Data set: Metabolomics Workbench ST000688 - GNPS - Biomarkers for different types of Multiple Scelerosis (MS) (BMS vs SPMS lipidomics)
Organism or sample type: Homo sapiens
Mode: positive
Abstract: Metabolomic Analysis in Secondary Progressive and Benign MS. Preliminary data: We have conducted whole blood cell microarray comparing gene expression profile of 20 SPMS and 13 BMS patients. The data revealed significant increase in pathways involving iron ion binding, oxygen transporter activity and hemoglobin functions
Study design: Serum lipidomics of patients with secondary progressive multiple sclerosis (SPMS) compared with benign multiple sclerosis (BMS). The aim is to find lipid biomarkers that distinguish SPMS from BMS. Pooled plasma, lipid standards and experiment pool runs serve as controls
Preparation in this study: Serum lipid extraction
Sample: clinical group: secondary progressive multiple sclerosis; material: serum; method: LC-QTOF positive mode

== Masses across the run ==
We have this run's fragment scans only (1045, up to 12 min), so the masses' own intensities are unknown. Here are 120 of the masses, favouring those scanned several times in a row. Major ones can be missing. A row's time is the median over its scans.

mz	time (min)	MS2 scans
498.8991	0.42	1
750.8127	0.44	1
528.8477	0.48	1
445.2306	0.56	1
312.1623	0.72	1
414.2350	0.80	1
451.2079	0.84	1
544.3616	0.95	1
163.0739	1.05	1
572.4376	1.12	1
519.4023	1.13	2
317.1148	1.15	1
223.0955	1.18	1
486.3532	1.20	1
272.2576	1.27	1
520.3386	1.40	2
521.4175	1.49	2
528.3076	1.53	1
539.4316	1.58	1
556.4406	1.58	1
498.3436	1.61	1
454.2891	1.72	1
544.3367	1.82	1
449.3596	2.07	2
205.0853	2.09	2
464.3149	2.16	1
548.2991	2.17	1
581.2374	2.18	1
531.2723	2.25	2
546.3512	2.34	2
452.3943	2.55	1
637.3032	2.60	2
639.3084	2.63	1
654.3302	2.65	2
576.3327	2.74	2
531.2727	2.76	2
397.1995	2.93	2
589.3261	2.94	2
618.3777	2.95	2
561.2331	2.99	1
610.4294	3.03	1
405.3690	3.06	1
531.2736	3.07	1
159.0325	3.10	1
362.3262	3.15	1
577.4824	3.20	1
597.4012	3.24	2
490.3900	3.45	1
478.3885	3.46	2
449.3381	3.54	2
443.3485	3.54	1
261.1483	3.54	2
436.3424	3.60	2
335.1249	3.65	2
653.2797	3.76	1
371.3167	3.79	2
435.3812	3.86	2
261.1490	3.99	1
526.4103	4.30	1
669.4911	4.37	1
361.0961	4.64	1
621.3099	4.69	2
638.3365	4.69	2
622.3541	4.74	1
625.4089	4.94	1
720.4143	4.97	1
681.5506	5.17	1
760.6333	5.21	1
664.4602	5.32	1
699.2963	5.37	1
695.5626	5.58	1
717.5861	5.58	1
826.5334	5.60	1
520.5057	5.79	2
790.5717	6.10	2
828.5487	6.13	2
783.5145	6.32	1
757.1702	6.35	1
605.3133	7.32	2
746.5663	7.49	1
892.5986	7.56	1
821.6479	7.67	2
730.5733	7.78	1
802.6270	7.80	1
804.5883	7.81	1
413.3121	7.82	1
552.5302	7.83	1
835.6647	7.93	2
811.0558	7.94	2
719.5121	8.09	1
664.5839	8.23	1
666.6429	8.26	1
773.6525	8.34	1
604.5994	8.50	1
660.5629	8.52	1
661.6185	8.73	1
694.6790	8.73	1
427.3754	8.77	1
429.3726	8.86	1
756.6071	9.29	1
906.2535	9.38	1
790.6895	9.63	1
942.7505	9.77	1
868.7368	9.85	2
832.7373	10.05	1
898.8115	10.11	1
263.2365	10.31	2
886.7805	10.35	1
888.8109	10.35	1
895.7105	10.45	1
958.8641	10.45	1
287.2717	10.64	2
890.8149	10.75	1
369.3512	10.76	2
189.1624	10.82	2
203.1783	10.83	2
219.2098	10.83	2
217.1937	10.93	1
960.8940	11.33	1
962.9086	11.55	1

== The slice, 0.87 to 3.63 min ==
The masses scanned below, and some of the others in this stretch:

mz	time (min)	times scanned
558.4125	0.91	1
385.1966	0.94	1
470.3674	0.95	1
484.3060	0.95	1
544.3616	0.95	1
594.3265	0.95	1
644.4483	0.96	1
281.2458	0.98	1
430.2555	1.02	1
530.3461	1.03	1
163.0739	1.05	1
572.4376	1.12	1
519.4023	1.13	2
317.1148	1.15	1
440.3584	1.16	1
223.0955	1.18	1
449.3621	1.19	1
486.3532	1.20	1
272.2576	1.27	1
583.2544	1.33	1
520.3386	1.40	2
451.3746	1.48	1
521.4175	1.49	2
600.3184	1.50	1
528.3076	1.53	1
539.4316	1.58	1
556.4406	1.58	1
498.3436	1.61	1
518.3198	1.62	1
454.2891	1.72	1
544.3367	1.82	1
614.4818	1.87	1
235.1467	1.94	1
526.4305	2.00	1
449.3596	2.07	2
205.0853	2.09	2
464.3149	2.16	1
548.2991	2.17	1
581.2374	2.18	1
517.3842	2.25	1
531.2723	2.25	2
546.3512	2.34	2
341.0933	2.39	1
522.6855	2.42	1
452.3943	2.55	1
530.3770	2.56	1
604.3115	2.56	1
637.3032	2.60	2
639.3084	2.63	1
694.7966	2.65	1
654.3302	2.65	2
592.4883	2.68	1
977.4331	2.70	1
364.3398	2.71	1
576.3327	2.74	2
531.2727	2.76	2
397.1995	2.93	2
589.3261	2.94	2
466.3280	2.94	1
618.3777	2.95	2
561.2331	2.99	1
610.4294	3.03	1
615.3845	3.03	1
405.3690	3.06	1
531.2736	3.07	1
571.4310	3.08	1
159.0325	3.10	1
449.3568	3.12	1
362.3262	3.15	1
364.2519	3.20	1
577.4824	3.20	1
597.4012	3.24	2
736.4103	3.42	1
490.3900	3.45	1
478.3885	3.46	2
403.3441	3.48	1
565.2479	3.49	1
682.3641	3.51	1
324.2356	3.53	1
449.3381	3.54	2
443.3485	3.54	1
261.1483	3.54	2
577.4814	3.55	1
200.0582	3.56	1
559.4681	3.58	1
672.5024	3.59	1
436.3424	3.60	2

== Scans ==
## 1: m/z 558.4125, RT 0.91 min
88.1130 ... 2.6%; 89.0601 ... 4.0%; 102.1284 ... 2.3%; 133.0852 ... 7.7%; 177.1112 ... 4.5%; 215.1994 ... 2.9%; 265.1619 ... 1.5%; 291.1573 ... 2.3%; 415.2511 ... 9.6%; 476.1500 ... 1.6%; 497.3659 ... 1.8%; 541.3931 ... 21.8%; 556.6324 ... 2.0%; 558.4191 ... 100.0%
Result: Fragments with one fitting formula: 102.1284 C6H16N+, 89.0601 C4H9O2+, 88.1130 C5H14N+. Often a marker: 89.0601 (polyethylene glycol unit); isomers are possible. No formula scored well. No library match.

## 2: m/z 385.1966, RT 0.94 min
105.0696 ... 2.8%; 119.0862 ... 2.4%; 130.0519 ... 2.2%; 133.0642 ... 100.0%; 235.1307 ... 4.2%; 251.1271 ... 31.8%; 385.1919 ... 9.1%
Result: C23H29O5+; most likely C23H28O5 as [M+H]+. No structure assigned. (p = 0.86).
Peaks:
  251.1271 C14H19O4+ loss of C9H10O
  133.0642 C9H9O+

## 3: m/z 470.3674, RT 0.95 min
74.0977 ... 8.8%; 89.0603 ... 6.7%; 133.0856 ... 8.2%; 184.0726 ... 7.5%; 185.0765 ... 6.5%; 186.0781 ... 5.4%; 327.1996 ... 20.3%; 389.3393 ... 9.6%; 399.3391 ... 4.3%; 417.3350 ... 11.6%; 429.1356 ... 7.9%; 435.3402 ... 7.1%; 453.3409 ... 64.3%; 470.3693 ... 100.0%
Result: Precursor loses NH3 to 453.3409. Fragments with one fitting formula: 89.0603 C4H9O2+. No formula scored well. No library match.

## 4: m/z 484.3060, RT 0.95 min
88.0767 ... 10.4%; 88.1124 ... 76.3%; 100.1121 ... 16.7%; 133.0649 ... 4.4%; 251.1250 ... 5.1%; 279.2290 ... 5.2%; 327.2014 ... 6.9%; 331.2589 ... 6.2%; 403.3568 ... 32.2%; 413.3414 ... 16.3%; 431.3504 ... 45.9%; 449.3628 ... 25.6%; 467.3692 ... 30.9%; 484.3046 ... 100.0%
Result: Fragments with one fitting formula: 100.1121 C6H14N+, 88.1124 C5H14N+. No formula scored well. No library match.

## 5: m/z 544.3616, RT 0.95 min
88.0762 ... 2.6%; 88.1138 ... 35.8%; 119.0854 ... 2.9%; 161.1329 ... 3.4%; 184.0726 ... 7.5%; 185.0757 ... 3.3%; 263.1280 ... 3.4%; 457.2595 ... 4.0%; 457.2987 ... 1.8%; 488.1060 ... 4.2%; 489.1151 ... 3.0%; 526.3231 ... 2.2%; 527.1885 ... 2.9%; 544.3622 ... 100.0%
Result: Fragments with one fitting formula: 161.1329 C12H17+, 119.0854 C9H11+, 88.0762 C4H10NO+. No formula scored well. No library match.

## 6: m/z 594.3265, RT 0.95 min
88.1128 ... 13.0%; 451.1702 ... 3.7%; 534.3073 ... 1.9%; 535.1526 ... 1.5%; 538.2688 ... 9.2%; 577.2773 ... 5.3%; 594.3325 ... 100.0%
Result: Precursor loses C2H4O2 to 534.3073. Fragments with one fitting formula: 88.1128 C5H14N+. No formula scored well. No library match.

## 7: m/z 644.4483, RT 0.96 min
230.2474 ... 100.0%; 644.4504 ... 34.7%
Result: Tentative formulas, best first: C31H67NO10P+, score 0.13; C38H62NO7+, score 0.12. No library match.

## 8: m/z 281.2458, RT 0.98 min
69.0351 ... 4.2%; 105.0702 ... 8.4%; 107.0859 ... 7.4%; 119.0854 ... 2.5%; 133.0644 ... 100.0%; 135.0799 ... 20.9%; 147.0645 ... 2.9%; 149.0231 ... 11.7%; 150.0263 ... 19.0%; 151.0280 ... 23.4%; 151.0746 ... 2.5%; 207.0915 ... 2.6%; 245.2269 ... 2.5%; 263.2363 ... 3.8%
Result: Best ion formula, uncertain: C18H33O2+. Another ion of the same compound would help confirm this.

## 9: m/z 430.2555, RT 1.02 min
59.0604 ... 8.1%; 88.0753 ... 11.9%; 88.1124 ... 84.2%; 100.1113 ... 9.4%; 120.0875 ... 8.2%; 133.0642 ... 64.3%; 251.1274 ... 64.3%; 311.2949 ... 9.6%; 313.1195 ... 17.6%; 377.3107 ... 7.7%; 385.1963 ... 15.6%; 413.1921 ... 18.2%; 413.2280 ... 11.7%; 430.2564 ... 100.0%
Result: Precursor loses NH3 to 413.2280. Fragments with one fitting formula: 100.1113 C6H14N+, 88.1124 C5H14N+, 88.0753 C4H10NO+, 59.0604 C2H7N2+. Tentative formulas, best first: C20H36N3O7+, score 0.16; C21H32N7O3+, score 0.09. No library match.

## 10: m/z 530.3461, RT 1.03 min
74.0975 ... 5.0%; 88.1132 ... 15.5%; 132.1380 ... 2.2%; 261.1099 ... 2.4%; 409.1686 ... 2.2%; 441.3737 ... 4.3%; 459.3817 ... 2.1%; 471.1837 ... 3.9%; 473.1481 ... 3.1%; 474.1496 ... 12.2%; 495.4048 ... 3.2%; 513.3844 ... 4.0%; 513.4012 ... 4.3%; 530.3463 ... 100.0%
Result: Fragments with one fitting formula: 132.1380 C7H18NO+. No formula scored well. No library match.

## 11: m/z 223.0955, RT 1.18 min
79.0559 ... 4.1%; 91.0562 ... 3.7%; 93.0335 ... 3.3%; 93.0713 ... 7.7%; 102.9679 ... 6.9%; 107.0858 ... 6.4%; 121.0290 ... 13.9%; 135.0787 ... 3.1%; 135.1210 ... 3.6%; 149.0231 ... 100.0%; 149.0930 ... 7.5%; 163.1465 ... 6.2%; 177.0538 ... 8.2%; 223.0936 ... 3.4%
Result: Tentatively Diethyl phthalate, CCOC(=O)c1ccccc1C(=O)OCC (C12H14O4, [M+H]+). (p = 0.66).
Peaks:
  223.0936 C12H15O4+ precursor
  177.0538 C10H9O3+ loss of C2H6O
  149.0231 C8H5O3+ loss of C4H10O
  121.0290 C7H5O2+ loss of C5H10O2
  107.0858 C8H11+ loss of C4H4O4
Structure candidates for C12H14O4 [M+H]+, most likely first:
  66% Diethyl phthalate, CCOC(=O)c1ccccc1C(=O)OCC
  34% none of these

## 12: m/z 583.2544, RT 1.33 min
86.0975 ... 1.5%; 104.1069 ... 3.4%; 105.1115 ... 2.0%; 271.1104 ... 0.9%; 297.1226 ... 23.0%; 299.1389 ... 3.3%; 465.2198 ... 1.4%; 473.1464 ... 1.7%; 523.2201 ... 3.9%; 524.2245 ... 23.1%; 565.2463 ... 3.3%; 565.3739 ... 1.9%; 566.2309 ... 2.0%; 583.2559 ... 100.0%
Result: Best ion formula, uncertain: C33H35N4O6+. (p = 0.76).
Peaks:
  583.2559 C33H35N4O6+ precursor
  566.2309 C33H32N3O6+ loss of NH3
  565.2463 C33H33N4O5+ loss of H2O
  523.2201 C32H31N2O5+ loss of CH4N2O
  465.2198 C30H29N2O3+ loss of C3H6N2O3
  299.1389 C17H19N2O3+
  297.1226 C17H17N2O3+
  104.1069 C5H14NO+

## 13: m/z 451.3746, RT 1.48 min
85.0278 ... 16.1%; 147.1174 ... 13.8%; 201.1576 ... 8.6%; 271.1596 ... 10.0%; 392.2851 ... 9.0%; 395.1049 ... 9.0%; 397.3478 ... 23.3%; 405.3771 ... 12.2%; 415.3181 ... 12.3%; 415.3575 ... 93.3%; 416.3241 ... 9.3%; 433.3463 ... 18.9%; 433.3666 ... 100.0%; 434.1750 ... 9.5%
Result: Precursor loses H2O to 433.3666. Tentative formulas, best first: C28H51O4+, score 0.88. If right, neutral C28H50O4, [M+H]+. If C28H51O4+: fragment formulas: 433.3666 C28H49O3+, 415.3575 C28H47O2+, 397.3478 C28H45O+, 147.1174 C11H15+, 85.0278 C4H5O2+. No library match.

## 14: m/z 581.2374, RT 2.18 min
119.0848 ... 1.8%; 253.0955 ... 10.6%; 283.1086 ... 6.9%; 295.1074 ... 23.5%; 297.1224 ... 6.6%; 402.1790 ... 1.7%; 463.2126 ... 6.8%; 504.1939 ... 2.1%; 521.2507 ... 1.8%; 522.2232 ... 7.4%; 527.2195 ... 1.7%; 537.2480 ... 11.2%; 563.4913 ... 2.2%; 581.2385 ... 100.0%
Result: Precursor loses CO2 to 537.2480. Fragments with one fitting formula: 119.0848 C9H11+. Tentative formulas, best first: C33H33N4O6+, score 0.19. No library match.

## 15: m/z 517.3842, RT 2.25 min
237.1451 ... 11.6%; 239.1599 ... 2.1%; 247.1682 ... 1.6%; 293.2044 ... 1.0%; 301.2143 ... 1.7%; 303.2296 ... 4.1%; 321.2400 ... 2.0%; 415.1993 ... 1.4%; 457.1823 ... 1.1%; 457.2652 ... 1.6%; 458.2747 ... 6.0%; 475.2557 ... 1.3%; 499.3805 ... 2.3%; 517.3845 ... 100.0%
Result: Best ion formula, uncertain: C30H54NaO5+. (p = 0.57).
Peaks:
  517.3845 C30H54NaO5+ precursor
  301.2143 C18H30NaO2+
  239.1599 C12H24NaO3+
  237.1451 C12H22NaO3+

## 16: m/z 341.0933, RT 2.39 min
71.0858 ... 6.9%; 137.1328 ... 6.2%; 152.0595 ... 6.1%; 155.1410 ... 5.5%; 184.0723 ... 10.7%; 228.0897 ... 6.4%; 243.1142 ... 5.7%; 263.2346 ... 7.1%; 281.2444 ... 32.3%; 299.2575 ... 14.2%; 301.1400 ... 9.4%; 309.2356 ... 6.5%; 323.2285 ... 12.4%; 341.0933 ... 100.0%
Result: Fragments with one fitting formula: 137.1328 C10H17+, 71.0858 C5H11+. No formula scored well. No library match.

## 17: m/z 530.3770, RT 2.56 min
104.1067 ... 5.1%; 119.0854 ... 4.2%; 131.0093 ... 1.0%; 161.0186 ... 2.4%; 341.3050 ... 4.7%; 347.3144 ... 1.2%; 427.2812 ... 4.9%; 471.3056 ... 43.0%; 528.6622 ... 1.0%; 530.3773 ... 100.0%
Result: Precursor loses C3H9N to 471.3056. Fragments with one fitting formula: 119.0854 C9H11+, 104.1067 C5H14NO+. Tentative formulas, best first: C27H52N3O7+, score 0.12. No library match.

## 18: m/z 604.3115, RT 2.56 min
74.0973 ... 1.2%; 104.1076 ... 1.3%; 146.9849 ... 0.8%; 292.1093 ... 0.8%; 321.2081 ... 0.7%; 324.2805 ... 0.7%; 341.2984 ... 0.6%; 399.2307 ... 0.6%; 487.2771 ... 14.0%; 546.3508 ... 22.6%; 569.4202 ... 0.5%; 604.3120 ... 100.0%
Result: Fragments with one fitting formula: 104.1076 C5H14NO+, 74.0973 C4H12N+. No formula scored well. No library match.

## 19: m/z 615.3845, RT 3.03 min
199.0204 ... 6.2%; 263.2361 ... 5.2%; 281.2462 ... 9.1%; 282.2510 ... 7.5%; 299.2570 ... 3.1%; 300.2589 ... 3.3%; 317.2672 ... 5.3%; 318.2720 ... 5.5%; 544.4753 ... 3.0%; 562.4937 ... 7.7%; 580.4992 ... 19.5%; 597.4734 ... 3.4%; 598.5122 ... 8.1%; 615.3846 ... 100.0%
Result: Ion formula C34H56NaO8+; adduct and structure open. Another ion of the same compound would help confirm this.

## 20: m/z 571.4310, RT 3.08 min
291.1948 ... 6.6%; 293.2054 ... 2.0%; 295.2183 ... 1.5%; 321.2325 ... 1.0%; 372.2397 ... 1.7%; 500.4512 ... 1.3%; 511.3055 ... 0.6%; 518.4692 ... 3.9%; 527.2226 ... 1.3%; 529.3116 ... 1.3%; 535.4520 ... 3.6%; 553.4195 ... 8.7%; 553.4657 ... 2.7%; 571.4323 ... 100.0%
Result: Precursor loses H2O to 553.4195. No formula scored well. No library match.

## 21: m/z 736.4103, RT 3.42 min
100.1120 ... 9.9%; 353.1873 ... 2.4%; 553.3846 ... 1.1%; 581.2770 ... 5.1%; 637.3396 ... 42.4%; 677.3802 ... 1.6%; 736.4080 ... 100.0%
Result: Fragments with one fitting formula: 100.1120 C6H14N+. Tentative formulas, best first: C35H62NO15+, score 0.25. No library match.

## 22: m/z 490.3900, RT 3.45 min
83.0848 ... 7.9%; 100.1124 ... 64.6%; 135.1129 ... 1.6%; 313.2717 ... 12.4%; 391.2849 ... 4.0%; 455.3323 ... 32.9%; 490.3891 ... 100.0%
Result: C30H52NO4+; most likely C30H51NO4 as [M+H]+. No structure assigned. (p = 0.74). Class: Steroids and steroid derivatives.
Peaks:
  490.3891 C30H52NO4+ precursor
  391.2849 C24H39O4+ loss of C6H13N
  313.2717 C19H37O3+ loss of C11H15NO
  100.1124 C6H14N+
  83.0848 C6H11+

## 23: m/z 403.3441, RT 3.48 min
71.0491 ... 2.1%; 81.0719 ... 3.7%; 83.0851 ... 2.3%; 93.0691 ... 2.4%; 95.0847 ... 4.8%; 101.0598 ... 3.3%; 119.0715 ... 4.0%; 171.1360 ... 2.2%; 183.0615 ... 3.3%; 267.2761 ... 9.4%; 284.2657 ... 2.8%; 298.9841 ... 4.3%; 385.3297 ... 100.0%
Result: [M+H]+ of C23H46O5; a weak lead is [3-hydroxy-2,2-bis(hydroxymethyl)propyl] octadecanoate, CCCCCCCCCCCCCCCCCC(=O)OCC(CO)(CO)CO or something close to it. (p = 0.51). Class: Fatty Acyls.
Peaks:
  385.3297 C23H45O4+ loss of H2O
  95.0847 C7H11+
Structure candidates for C23H46O5 [M+H]+, most likely first:
  22% [3-hydroxy-2,2-bis(hydroxymethyl)propyl] octadecanoate, CCCCCCCCCCCCCCCCCC(=O)OCC(CO)(CO)CO
  6% CC(CCC(C(=O)OCC(CO)(CO)CO)C(C)CC(C)(C)C)CC(C)(C)C
  72% none of these

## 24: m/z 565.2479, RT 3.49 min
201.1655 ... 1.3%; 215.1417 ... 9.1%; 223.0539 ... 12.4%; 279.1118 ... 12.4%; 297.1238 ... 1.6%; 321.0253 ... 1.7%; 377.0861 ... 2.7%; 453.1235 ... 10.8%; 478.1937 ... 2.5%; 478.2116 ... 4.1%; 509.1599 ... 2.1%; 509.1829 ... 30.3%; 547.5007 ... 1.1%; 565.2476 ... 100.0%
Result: Best ion formula, uncertain: C29H43O7P2+. (p = 0.58).
Peaks:
  565.2476 C29H43O7P2+ precursor
  509.1829 C25H35O7P2+ loss of C4H8
  453.1235 C21H27O7P2+ loss of C8H16
  297.1238 C15H22O4P+
  279.1118 C8H25O6P2+
  215.1417 C15H19O+

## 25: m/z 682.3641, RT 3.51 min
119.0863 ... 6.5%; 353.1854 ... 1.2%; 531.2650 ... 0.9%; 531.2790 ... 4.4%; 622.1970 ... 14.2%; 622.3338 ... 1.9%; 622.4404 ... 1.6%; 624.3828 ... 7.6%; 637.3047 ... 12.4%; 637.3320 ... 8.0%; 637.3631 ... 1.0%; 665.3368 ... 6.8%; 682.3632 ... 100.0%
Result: Precursor loses NH3 to 665.3368, C2H7N to 637.3047. Fragments with one fitting formula: 119.0863 C9H11+. No formula scored well. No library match.

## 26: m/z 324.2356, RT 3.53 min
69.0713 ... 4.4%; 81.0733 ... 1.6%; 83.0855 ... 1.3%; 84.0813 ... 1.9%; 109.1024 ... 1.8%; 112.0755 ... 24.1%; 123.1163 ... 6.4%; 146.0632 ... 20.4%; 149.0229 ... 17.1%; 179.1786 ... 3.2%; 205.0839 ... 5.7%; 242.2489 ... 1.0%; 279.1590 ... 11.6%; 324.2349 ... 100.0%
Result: Fragments with one fitting formula: 123.1163 C9H15+, 84.0813 C5H10N+, 83.0855 C6H11+. No formula scored well. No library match.

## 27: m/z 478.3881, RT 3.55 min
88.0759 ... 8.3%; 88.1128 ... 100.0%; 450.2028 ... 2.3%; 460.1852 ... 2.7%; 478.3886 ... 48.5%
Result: Best ion formula, uncertain: C29H52NO4+. (p = 0.87).
Peaks:
  478.3886 C29H52NO4+ precursor
  88.1128 C5H14N+
  88.0759 C4H10NO+

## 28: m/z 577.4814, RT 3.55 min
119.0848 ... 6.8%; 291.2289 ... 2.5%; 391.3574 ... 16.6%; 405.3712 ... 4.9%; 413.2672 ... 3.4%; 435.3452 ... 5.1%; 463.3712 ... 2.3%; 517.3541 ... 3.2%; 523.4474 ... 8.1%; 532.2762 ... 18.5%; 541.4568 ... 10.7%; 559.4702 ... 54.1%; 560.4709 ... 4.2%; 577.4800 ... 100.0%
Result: Best ion formula, uncertain: C36H65O5+. (p = 0.56).
Peaks:
  577.4800 C36H65O5+ precursor
  559.4702 C36H63O4+ loss of H2O
  523.4474 C36H59O2+ loss of 3 H2O
  435.3452 C27H47O4+ loss of C9H18O
  405.3712 C27H49O2+ loss of C9H16O3
  391.3574 C26H47O2+ loss of C10H18O3
  119.0848 C9H11+

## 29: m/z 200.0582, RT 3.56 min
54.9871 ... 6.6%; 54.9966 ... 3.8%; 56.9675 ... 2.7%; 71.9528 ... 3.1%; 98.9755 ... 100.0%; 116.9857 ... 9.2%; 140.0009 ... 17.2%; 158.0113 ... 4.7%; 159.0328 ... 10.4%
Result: Likely calcium adduct ion: CaC7H14NO3+. (p = 0.58)

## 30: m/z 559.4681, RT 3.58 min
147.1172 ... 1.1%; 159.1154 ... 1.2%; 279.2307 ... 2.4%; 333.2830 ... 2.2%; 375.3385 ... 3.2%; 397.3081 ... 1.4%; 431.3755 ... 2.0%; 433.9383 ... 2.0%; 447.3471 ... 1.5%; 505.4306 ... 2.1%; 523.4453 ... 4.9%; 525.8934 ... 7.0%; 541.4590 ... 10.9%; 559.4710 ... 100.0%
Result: Best ion formula, uncertain: C36H63O4+. A better scan would help confirm this.

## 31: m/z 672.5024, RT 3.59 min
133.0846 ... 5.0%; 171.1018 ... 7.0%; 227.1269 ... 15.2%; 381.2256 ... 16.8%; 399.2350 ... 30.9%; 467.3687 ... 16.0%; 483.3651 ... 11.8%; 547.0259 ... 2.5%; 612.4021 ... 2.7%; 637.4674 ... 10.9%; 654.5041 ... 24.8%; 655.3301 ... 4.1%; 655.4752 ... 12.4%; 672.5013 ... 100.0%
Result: Best ion formula, uncertain: C37H70NO9+.
Peaks:
  672.5013 C37H70NO9+ precursor
  655.4752 C37H67O9+ loss of NH3
  637.4674 C37H65O8+ loss of H2O + NH3
  483.3651 C28H51O6+ loss of C9H19NO3
  399.2350 C21H35O7+
  227.1269 C12H19O4+
  171.1018 C9H15O3+

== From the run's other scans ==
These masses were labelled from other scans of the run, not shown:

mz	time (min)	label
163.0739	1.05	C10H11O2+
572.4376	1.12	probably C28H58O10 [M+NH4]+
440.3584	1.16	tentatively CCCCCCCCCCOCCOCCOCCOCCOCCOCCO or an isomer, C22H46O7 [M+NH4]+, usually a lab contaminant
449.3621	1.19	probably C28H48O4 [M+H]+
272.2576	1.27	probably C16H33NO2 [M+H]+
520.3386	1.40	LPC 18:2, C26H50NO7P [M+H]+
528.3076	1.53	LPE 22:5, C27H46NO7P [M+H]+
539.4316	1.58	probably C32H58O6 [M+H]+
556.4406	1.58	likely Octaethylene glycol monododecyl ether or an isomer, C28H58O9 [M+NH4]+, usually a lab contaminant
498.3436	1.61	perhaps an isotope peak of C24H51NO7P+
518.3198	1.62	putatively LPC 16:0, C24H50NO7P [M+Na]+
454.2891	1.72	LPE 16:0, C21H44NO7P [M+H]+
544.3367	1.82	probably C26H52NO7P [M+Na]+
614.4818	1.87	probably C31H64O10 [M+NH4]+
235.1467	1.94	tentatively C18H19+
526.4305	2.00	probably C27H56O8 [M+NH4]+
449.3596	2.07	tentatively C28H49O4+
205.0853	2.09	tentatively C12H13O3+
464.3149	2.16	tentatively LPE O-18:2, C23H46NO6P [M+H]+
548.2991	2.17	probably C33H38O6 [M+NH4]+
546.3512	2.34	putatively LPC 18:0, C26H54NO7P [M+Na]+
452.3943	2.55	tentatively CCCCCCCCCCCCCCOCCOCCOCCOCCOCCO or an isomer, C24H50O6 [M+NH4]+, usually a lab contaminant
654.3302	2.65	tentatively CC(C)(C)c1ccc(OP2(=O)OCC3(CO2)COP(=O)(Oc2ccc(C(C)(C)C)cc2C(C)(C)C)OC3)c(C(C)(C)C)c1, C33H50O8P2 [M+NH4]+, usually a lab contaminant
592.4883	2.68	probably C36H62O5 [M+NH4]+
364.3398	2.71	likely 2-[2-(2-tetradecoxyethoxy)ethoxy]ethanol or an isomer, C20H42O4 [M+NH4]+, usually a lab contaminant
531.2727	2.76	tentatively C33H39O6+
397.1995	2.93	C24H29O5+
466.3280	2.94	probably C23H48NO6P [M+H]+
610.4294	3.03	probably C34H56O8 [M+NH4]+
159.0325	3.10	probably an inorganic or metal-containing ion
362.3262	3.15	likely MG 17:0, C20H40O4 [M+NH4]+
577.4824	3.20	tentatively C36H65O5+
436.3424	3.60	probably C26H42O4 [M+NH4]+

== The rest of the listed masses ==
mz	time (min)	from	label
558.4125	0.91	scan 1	unknown
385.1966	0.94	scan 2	probably C23H28O5 [M+H]+
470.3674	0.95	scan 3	unknown
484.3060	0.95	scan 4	unknown
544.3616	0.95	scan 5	unknown
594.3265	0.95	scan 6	unknown
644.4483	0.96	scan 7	unknown
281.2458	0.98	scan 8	tentatively C18H33O2+
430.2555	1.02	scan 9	unknown
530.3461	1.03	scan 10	unknown
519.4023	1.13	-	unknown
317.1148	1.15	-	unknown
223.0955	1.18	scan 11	tentatively Diethyl phthalate, C12H14O4 [M+H]+, usually a lab contaminant
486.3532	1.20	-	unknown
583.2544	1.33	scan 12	tentatively C33H35N4O6+
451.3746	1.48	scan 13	unknown
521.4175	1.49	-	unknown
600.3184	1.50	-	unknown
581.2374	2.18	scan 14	unknown
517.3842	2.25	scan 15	tentatively C30H54NaO5+
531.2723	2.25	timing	probably [M+H]+ of the molecule that gives 548.2991 (C33H38O6)
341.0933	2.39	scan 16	unknown
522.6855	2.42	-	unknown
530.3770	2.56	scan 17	unknown
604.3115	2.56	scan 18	unknown
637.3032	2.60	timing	probably [M+H]+ of the molecule that gives 654.3302 (C33H50O8P2), usually a lab contaminant
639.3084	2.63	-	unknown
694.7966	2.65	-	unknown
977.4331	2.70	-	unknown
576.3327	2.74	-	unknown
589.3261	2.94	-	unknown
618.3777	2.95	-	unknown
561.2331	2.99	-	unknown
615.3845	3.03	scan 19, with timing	probably [M+Na]+ of the molecule that gives 610.4294 (C34H56O8)
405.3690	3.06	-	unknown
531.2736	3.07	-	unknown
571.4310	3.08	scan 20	unknown
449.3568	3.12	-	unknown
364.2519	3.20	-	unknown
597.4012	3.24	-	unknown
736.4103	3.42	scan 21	unknown
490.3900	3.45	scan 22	probably C30H51NO4 [M+H]+
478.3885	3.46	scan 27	tentatively C29H52NO4+
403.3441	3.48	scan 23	tentatively [3-hydroxy-2,2-bis(hydroxymethyl)propyl] octadecanoate or an isomer, C23H46O5 [M+H]+, usually a lab contaminant
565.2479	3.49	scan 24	tentatively C29H43O7P2+
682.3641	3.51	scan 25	unknown
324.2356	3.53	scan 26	unknown
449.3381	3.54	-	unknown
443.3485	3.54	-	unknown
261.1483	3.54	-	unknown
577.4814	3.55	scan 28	tentatively C36H65O5+
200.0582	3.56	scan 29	probably a calcium adduct ion
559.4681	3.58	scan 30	tentatively C36H63O4+
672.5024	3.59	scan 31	tentatively C37H70NO9+

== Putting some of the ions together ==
- At 2.17 min, 2 masses probably come from one molecule, C33H38O6: 548.2991 [M+NH4]+ and 531.2723 [M+H]+.
- At 2.65 min, 2 masses probably come from one molecule, tentatively CC(C)(C)c1ccc(OP2(=O)OCC3(CO2)COP(=O)(Oc2ccc(C(C)(C)C)cc2C(C)(C)C)OC3)c(C(C)(C)C)c1 (C33H50O8P2), usually a lab contaminant: 654.3302 [M+NH4]+ and 637.3032 [M+H]+.
- At 3.03 min, 2 masses probably come from one molecule, C34H56O8: 610.4294 [M+NH4]+ and 615.3845 [M+Na]+.